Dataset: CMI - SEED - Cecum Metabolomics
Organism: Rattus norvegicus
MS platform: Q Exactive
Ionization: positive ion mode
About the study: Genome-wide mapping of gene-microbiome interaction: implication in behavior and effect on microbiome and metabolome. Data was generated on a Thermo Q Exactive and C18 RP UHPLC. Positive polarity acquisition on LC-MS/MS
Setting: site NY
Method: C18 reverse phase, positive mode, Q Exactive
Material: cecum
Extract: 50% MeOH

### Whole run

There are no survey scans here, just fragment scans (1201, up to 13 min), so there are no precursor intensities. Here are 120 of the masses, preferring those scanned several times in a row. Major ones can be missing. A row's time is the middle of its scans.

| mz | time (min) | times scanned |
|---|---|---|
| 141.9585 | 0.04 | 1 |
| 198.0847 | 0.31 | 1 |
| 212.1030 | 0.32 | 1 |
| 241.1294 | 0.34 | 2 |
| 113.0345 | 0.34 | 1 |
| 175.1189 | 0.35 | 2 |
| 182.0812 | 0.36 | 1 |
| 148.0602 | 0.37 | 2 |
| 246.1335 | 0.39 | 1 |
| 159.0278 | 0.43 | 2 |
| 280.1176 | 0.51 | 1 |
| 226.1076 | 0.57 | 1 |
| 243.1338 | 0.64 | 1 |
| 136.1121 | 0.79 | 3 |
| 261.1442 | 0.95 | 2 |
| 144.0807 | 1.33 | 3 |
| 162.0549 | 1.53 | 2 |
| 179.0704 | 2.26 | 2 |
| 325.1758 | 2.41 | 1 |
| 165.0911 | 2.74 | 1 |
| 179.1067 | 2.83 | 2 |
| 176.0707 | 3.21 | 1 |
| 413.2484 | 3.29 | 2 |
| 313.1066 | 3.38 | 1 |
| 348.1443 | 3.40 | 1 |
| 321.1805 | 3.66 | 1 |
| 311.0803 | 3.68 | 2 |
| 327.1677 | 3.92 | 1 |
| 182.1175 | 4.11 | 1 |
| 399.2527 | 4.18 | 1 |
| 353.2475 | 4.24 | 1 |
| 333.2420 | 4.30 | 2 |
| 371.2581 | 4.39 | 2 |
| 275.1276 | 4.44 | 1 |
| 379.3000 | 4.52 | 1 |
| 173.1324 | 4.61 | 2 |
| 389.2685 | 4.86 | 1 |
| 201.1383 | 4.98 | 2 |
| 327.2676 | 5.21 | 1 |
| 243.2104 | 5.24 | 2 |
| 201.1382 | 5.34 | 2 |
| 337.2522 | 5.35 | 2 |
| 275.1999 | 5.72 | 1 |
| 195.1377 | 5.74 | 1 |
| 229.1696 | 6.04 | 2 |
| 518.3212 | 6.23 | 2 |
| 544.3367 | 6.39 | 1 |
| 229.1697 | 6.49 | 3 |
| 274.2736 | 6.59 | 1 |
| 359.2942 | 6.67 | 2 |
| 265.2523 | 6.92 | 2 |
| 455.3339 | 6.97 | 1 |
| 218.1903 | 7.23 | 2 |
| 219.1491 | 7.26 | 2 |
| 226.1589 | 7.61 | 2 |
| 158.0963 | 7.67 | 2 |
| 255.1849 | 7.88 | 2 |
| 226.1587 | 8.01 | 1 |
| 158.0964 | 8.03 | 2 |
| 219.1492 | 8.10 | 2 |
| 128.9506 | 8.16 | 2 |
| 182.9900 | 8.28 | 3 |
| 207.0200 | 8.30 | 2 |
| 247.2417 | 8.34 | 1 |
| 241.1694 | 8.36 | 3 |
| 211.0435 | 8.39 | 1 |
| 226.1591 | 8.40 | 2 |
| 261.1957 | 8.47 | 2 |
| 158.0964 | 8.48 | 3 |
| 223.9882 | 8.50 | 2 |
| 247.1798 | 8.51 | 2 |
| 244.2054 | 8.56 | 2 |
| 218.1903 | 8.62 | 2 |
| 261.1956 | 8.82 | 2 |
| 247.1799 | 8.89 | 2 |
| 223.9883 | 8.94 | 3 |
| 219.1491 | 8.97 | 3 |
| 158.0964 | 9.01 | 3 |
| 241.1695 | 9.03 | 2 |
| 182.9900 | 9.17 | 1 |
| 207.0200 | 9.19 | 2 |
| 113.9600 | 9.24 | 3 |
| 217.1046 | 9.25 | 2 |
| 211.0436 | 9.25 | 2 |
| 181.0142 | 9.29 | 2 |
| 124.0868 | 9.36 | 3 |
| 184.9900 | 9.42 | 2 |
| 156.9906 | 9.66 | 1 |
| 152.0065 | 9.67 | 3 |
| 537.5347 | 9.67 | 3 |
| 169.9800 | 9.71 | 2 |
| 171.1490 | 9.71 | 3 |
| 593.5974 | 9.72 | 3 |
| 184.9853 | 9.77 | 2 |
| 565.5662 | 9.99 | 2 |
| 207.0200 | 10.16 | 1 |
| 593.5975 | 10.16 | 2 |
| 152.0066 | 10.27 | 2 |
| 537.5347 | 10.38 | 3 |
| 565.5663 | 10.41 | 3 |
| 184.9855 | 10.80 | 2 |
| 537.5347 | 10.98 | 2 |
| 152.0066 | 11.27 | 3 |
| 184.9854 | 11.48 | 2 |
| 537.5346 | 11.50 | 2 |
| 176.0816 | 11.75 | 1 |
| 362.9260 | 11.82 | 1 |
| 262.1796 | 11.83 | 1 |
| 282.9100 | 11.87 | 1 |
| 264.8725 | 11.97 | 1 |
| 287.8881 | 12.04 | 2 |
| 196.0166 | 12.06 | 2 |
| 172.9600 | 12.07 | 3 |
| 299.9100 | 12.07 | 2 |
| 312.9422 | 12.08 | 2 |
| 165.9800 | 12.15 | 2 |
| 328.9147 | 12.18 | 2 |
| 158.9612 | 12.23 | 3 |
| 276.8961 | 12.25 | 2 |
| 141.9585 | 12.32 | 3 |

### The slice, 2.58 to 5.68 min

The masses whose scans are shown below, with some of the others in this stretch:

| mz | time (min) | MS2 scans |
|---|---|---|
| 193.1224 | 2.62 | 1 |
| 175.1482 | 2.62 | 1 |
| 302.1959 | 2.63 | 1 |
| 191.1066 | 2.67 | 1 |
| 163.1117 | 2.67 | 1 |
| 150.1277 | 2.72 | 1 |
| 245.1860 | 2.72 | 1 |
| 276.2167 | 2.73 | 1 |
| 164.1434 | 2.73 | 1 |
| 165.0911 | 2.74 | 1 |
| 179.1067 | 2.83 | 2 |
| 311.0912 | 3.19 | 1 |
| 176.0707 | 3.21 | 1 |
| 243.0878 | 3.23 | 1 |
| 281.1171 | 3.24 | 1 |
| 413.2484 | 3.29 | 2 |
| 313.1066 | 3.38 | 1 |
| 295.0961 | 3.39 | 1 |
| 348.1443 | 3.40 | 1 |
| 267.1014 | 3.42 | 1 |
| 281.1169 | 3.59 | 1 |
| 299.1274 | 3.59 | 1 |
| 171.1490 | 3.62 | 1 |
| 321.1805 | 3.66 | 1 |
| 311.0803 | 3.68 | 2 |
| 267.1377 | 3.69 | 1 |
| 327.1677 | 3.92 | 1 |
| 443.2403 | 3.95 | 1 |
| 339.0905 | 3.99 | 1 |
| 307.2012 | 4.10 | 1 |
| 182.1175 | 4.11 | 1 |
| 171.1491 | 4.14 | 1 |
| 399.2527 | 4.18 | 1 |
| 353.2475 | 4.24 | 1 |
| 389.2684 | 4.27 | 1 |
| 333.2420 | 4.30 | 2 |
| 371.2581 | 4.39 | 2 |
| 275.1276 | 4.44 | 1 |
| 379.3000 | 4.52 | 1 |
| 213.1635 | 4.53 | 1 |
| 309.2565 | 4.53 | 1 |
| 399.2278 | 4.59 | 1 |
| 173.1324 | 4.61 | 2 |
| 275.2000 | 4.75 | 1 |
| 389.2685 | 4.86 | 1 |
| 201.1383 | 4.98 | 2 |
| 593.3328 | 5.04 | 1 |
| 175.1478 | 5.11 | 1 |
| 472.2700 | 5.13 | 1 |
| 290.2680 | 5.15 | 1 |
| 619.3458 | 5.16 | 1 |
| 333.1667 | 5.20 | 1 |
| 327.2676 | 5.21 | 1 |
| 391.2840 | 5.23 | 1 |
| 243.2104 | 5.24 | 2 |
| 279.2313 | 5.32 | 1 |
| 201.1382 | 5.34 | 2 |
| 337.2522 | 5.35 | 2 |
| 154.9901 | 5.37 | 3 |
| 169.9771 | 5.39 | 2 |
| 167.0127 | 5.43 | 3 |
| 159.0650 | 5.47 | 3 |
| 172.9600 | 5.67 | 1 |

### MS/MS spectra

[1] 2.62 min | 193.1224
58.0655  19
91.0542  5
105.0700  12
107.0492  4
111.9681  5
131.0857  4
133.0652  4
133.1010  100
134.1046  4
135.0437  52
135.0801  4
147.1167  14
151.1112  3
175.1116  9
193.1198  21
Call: Ion formula C12H17O2+; adduct and structure open.
Annotated peaks:
  175.1116 C12H15O+
  147.1167 C11H15+
  135.0437 C8H7O2+
  133.1010 C10H13+
  105.0700 C8H9+
  91.0542 C7H7+

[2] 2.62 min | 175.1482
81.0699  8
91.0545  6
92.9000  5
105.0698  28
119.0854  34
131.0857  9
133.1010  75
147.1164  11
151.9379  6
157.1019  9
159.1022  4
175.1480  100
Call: Ion formula C13H19+; adduct and structure open.
Chance of each structure for C13H20O [M+H-H2O]+:
  0.12 2,5,5-trimethyl-1,3,6,7-tetrahydronaphthalen-2-ol, CC1(O)CC=C2C(=CCCC2(C)C)C1
  0.03 CC1=CC2=CC(O)CC(C)(C)C2CC1 (in silico)
  0.85 other
Annotated peaks:
  175.1480 precursor
  147.1164 C11H15+
  133.1010 C10H13+
  131.0857 C10H11+
  119.0854 C9H11+
  105.0698 C8H9+
  91.0545 C7H7+
  81.0699 C6H9+

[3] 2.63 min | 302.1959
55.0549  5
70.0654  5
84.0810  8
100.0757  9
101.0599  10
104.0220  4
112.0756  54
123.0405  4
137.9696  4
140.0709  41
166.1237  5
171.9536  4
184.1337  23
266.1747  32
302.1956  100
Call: C15H28NO5+; most likely C15H27NO5 as [M+H]+. No structure assigned.
Annotated peaks:
  302.1956 precursor
  266.1747 C15H24NO3+
  184.1337 C10H18NO2+
  140.0709 C7H10NO2+
  112.0756 C6H10NO+
  101.0599 C5H9O2+
  100.0757 C5H10NO+
  84.0810 C5H10N+
  70.0654 C4H8N+
  55.0549 C4H7+

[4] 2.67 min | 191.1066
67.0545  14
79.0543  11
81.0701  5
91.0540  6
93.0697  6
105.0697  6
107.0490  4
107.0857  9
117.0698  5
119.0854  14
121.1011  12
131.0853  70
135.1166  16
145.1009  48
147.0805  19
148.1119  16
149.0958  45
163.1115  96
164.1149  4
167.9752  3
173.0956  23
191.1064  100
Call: Ion formula C12H15O2+; adduct and structure open. Possibly formed in the source.
Annotated peaks:
  191.1064 precursor
  173.0956 C12H13O+
  163.1115 C11H15O+
  149.0958 C10H13O+
  147.0805 C10H11O+
  145.1009 C11H13+
  135.1166 C10H15+
  131.0853 C10H11+
  121.1011 C9H13+
  119.0854 C9H11+
  117.0698 C9H9+
  107.0857 C8H11+
  105.0697 C8H9+
  93.0697 C7H9+
  91.0540 C7H7+
  81.0701 C6H9+
  79.0543 C6H7+
  67.0545 C5H7+

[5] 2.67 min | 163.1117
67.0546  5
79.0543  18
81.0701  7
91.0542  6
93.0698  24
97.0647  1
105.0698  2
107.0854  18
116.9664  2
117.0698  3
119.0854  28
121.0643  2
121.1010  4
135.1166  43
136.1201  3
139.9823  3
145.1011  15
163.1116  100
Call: Ion formula C11H15O+; adduct and structure open.
Annotated peaks:
  163.1116 precursor
  145.1011 C11H13+
  135.1166 C10H15+
  121.1010 C9H13+
  121.0643 C8H9O+
  119.0854 C9H11+
  117.0698 C9H9+
  107.0854 C8H11+
  105.0698 C8H9+
  93.0698 C7H9+
  91.0542 C7H7+
  81.0701 C6H9+
  79.0543 C6H7+
  67.0546 C5H7+

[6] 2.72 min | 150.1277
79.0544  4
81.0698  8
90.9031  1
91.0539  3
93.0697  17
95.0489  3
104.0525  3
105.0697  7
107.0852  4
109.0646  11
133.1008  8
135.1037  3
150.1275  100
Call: Ion formula C10H16N+; adduct and structure open.
Annotated peaks:
  150.1275 precursor
  135.1037 C9H13N+•
  133.1008 C10H13+
  107.0852 C8H11+
  105.0697 C8H9+
  93.0697 C7H9+
  91.0539 C7H7+
  81.0698 C6H9+
  79.0544 C6H7+

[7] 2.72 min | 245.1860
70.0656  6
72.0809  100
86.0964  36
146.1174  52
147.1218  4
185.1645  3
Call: C12H25N2O3+; most likely C12H24N2O3 as [M+H]+. No structure assigned. Likely class: Carboxylic acids and derivatives.
Annotated peaks:
  146.1174 C7H16NO2+
  86.0964 C5H12N+
  72.0809 C4H10N+
  70.0656 C4H8N+

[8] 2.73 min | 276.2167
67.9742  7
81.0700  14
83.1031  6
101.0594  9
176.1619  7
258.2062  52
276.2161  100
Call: Ion formula C14H30NO4+; adduct and structure open.
Annotated peaks:
  276.2161 precursor
  258.2062 C14H28NO3+
  101.0594 C5H9O2+
  81.0700 C6H9+

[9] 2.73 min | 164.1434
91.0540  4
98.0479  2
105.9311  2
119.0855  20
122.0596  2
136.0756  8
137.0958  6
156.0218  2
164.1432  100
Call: Ion formula C11H18N+; adduct and structure open.
Annotated peaks:
  164.1432 precursor
  119.0855 C9H11+
  91.0540 C7H7+

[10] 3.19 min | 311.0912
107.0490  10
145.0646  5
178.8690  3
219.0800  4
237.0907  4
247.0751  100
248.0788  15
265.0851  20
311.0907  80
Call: Ion formula C18H15O5+; adduct and structure open.
Annotated peaks:
  311.0907 precursor
  265.0851 C17H13O3+
  247.0751 C17H11O2+
  145.0646 C10H9O+
  107.0490 C7H7O+

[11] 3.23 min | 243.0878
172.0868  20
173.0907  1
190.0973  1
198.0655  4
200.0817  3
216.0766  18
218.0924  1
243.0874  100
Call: Level 2: lumichrome | C12H10N4O2 | [M+H]+ | Cc1cc2nc3nc(O)nc(O)c3nc2cc1C.
Annotated peaks:
  243.0874 precursor
  216.0766 C11H10N3O2+
  200.0817 C11H10N3O+
  198.0655 C11H8N3O+
  172.0868 C10H10N3+

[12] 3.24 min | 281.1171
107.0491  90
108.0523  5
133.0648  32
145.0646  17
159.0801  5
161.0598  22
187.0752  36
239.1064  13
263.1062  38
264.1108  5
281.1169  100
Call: Ion formula C18H17O3+; adduct and structure open.
Annotated peaks:
  281.1169 precursor
  263.1062 C18H15O2+
  239.1064 C16H15O2+
  187.0752 C12H11O2+
  161.0598 C10H9O2+
  159.0801 C11H11O+
  145.0646 C10H9O+
  133.0648 C9H9O+
  107.0491 C7H7O+

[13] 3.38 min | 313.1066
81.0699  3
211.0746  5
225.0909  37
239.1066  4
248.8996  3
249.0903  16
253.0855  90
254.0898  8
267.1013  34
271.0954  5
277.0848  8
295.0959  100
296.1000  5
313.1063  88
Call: C18H17O5+; most likely C18H16O5 as [M+H]+. No structure assigned.
Annotated peaks:
  313.1063 precursor
  295.0959 C18H15O4+
  277.0848 C18H13O3+
  271.0954 C16H15O4+
  267.1013 C17H15O3+
  253.0855 C16H13O3+
  249.0903 C17H13O2+
  225.0909 C15H13O2+
  211.0746 C14H11O2+

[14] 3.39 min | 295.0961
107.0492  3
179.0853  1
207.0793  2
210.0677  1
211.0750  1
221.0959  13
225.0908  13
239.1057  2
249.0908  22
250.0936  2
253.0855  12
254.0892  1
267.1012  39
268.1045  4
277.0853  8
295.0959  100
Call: Appears at about the same time as scan 13, and together they fit one molecule, C18H16O5, as [M+H]+ there and [M+H-H2O]+ here. That would make the ion C18H15O4+.
Annotated peaks:
  295.0959 precursor
  277.0853 C18H13O3+
  267.1012 C17H15O3+
  253.0855 C16H13O3+
  249.0908 C17H13O2+
  225.0908 C15H13O2+
  221.0959 C16H13O+
  207.0793 C15H11O+
  107.0492 C7H7O+

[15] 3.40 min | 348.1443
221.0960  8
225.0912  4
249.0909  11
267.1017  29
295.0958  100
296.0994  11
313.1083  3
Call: Ion formula C18H22NO6+; adduct and structure open.
Annotated peaks:
  295.0958 C18H15O4+
  267.1017 C17H15O3+
  249.0909 C17H13O2+
  221.0960 C16H13O+

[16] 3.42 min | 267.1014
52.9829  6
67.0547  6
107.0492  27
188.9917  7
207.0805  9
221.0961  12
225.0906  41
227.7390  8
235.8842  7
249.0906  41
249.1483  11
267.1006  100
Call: Ion formula C17H15O3+; adduct and structure open.
Annotated peaks:
  267.1006 precursor
  249.0906 C17H13O2+
  225.0906 C15H13O2+
  221.0961 C16H13O+
  207.0805 C15H11O+
  107.0492 C7H7O+
  67.0547 C5H7+

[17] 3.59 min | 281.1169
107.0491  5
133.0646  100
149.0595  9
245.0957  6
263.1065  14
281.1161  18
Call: Ion formula C18H17O3+; adduct and structure open.
Annotated peaks:
  281.1161 precursor
  263.1065 C18H15O2+
  245.0957 C18H13O+
  149.0595 C9H9O2+
  133.0646 C9H9O+
  107.0491 C7H7O+

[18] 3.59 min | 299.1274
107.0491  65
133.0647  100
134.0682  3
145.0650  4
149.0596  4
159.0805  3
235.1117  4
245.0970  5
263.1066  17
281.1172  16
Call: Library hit: Enterolactone; C18H18O4; [M+H]+; O=C1OCC(Cc2cccc(O)c2)C1Cc1cccc(O)c1. Class: Furanoid lignans.
Annotated peaks:
  281.1172 C18H17O3+
  263.1066 C18H15O2+
  245.0970 C18H13O+
  235.1117 C17H15O+
  159.0805 C11H11O+
  149.0596 C9H9O2+
  145.0650 C10H9O+
  133.0647 C9H9O+
  107.0491 C7H7O+

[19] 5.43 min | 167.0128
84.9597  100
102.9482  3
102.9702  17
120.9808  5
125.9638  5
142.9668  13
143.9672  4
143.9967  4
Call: Likely inorganic or metal-containing ion.

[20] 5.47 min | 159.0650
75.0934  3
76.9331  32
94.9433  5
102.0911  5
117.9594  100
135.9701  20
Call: Likely inorganic or metal-containing ion.

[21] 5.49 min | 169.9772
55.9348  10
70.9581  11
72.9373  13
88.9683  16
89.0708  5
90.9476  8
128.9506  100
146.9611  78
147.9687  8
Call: Likely inorganic or metal-containing ion.

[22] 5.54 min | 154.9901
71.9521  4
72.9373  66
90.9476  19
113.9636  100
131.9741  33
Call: Likely inorganic or metal-containing ion.

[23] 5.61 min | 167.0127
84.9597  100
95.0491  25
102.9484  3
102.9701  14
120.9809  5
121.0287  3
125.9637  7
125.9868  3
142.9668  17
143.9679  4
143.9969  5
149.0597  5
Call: Likely inorganic or metal-containing ion.

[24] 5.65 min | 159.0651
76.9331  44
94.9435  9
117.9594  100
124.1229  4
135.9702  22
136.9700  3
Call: Likely inorganic or metal-containing ion.

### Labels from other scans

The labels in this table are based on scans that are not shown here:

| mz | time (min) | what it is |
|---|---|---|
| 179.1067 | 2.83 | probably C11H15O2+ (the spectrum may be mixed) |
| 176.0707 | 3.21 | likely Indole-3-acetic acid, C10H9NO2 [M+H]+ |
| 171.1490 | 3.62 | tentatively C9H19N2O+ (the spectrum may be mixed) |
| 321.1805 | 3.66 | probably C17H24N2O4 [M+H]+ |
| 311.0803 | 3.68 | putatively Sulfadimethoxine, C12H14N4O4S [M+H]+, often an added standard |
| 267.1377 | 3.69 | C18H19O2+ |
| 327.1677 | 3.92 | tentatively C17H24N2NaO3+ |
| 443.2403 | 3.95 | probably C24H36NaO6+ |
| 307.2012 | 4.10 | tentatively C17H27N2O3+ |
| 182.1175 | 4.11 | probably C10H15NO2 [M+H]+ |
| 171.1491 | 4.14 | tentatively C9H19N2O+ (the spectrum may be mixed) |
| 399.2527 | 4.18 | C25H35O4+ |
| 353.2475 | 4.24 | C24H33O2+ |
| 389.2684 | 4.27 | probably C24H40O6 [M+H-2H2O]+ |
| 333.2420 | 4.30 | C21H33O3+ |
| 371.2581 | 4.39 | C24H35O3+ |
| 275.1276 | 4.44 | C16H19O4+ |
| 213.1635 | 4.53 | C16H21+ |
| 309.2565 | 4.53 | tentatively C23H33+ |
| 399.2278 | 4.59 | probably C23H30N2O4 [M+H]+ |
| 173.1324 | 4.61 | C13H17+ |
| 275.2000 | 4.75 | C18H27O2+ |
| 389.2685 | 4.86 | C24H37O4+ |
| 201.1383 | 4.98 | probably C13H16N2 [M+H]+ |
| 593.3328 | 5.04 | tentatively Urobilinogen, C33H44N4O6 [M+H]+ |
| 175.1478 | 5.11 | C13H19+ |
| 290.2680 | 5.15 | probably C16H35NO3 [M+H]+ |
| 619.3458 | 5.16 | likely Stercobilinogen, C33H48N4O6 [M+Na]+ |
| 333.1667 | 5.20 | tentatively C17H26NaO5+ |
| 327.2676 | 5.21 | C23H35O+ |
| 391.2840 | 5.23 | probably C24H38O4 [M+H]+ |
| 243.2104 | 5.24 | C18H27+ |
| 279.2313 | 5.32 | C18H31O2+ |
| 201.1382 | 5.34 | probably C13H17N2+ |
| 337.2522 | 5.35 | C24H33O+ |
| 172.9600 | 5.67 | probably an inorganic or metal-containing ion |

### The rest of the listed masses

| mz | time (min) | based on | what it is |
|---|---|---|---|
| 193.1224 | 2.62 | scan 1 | C12H17O2+ |
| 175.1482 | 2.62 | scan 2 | C13H19+ |
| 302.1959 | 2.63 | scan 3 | probably C15H27NO5 [M+H]+ |
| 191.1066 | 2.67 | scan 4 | C12H15O2+ |
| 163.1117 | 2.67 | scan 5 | C11H15O+ |
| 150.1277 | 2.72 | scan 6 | C10H16N+ |
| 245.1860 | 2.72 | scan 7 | probably C12H24N2O3 [M+H]+ |
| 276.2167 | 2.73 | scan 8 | C14H30NO4+ |
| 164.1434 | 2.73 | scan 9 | C11H18N+ |
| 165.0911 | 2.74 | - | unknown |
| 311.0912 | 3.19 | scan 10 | C18H15O5+ |
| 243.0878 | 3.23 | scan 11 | putatively lumichrome, C12H10N4O2 [M+H]+ |
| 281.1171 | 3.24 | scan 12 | C18H17O3+ |
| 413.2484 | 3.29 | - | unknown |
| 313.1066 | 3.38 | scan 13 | probably C18H16O5 [M+H]+ |
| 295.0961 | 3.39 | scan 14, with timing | probably [M+H-H2O]+ of the molecule that gives 313.1066 (C18H16O5) |
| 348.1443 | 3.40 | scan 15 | C18H22NO6+ |
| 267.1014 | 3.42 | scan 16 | C17H15O3+ |
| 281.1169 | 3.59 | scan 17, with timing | probably [M+H-H2O]+ of the molecule that gives 299.1274 (putatively Enterolactone) |
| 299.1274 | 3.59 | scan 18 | putatively Enterolactone, C18H18O4 [M+H]+ |
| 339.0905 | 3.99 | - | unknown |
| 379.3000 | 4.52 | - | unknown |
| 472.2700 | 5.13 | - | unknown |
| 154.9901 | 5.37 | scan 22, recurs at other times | probably an inorganic or metal-containing ion (perhaps background, or a peak's tail) |
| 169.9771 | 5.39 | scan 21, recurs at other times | probably an inorganic or metal-containing ion (perhaps background, or a peak's tail) |
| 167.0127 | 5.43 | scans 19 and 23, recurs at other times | probably an inorganic or metal-containing ion (perhaps background, or a peak's tail) |
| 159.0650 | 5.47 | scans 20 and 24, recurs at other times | probably an inorganic or metal-containing ion (perhaps background, or a peak's tail) |

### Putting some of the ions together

- At 3.38 min, 2 masses probably come from one molecule, C18H16O5: 313.1066 [M+H]+ and 295.0961 [M+H-H2O]+.
- At 3.59 min, 2 masses probably come from one molecule, putatively Enterolactone (C18H18O4): 299.1274 [M+H]+ and 281.1169 [M+H-H2O]+.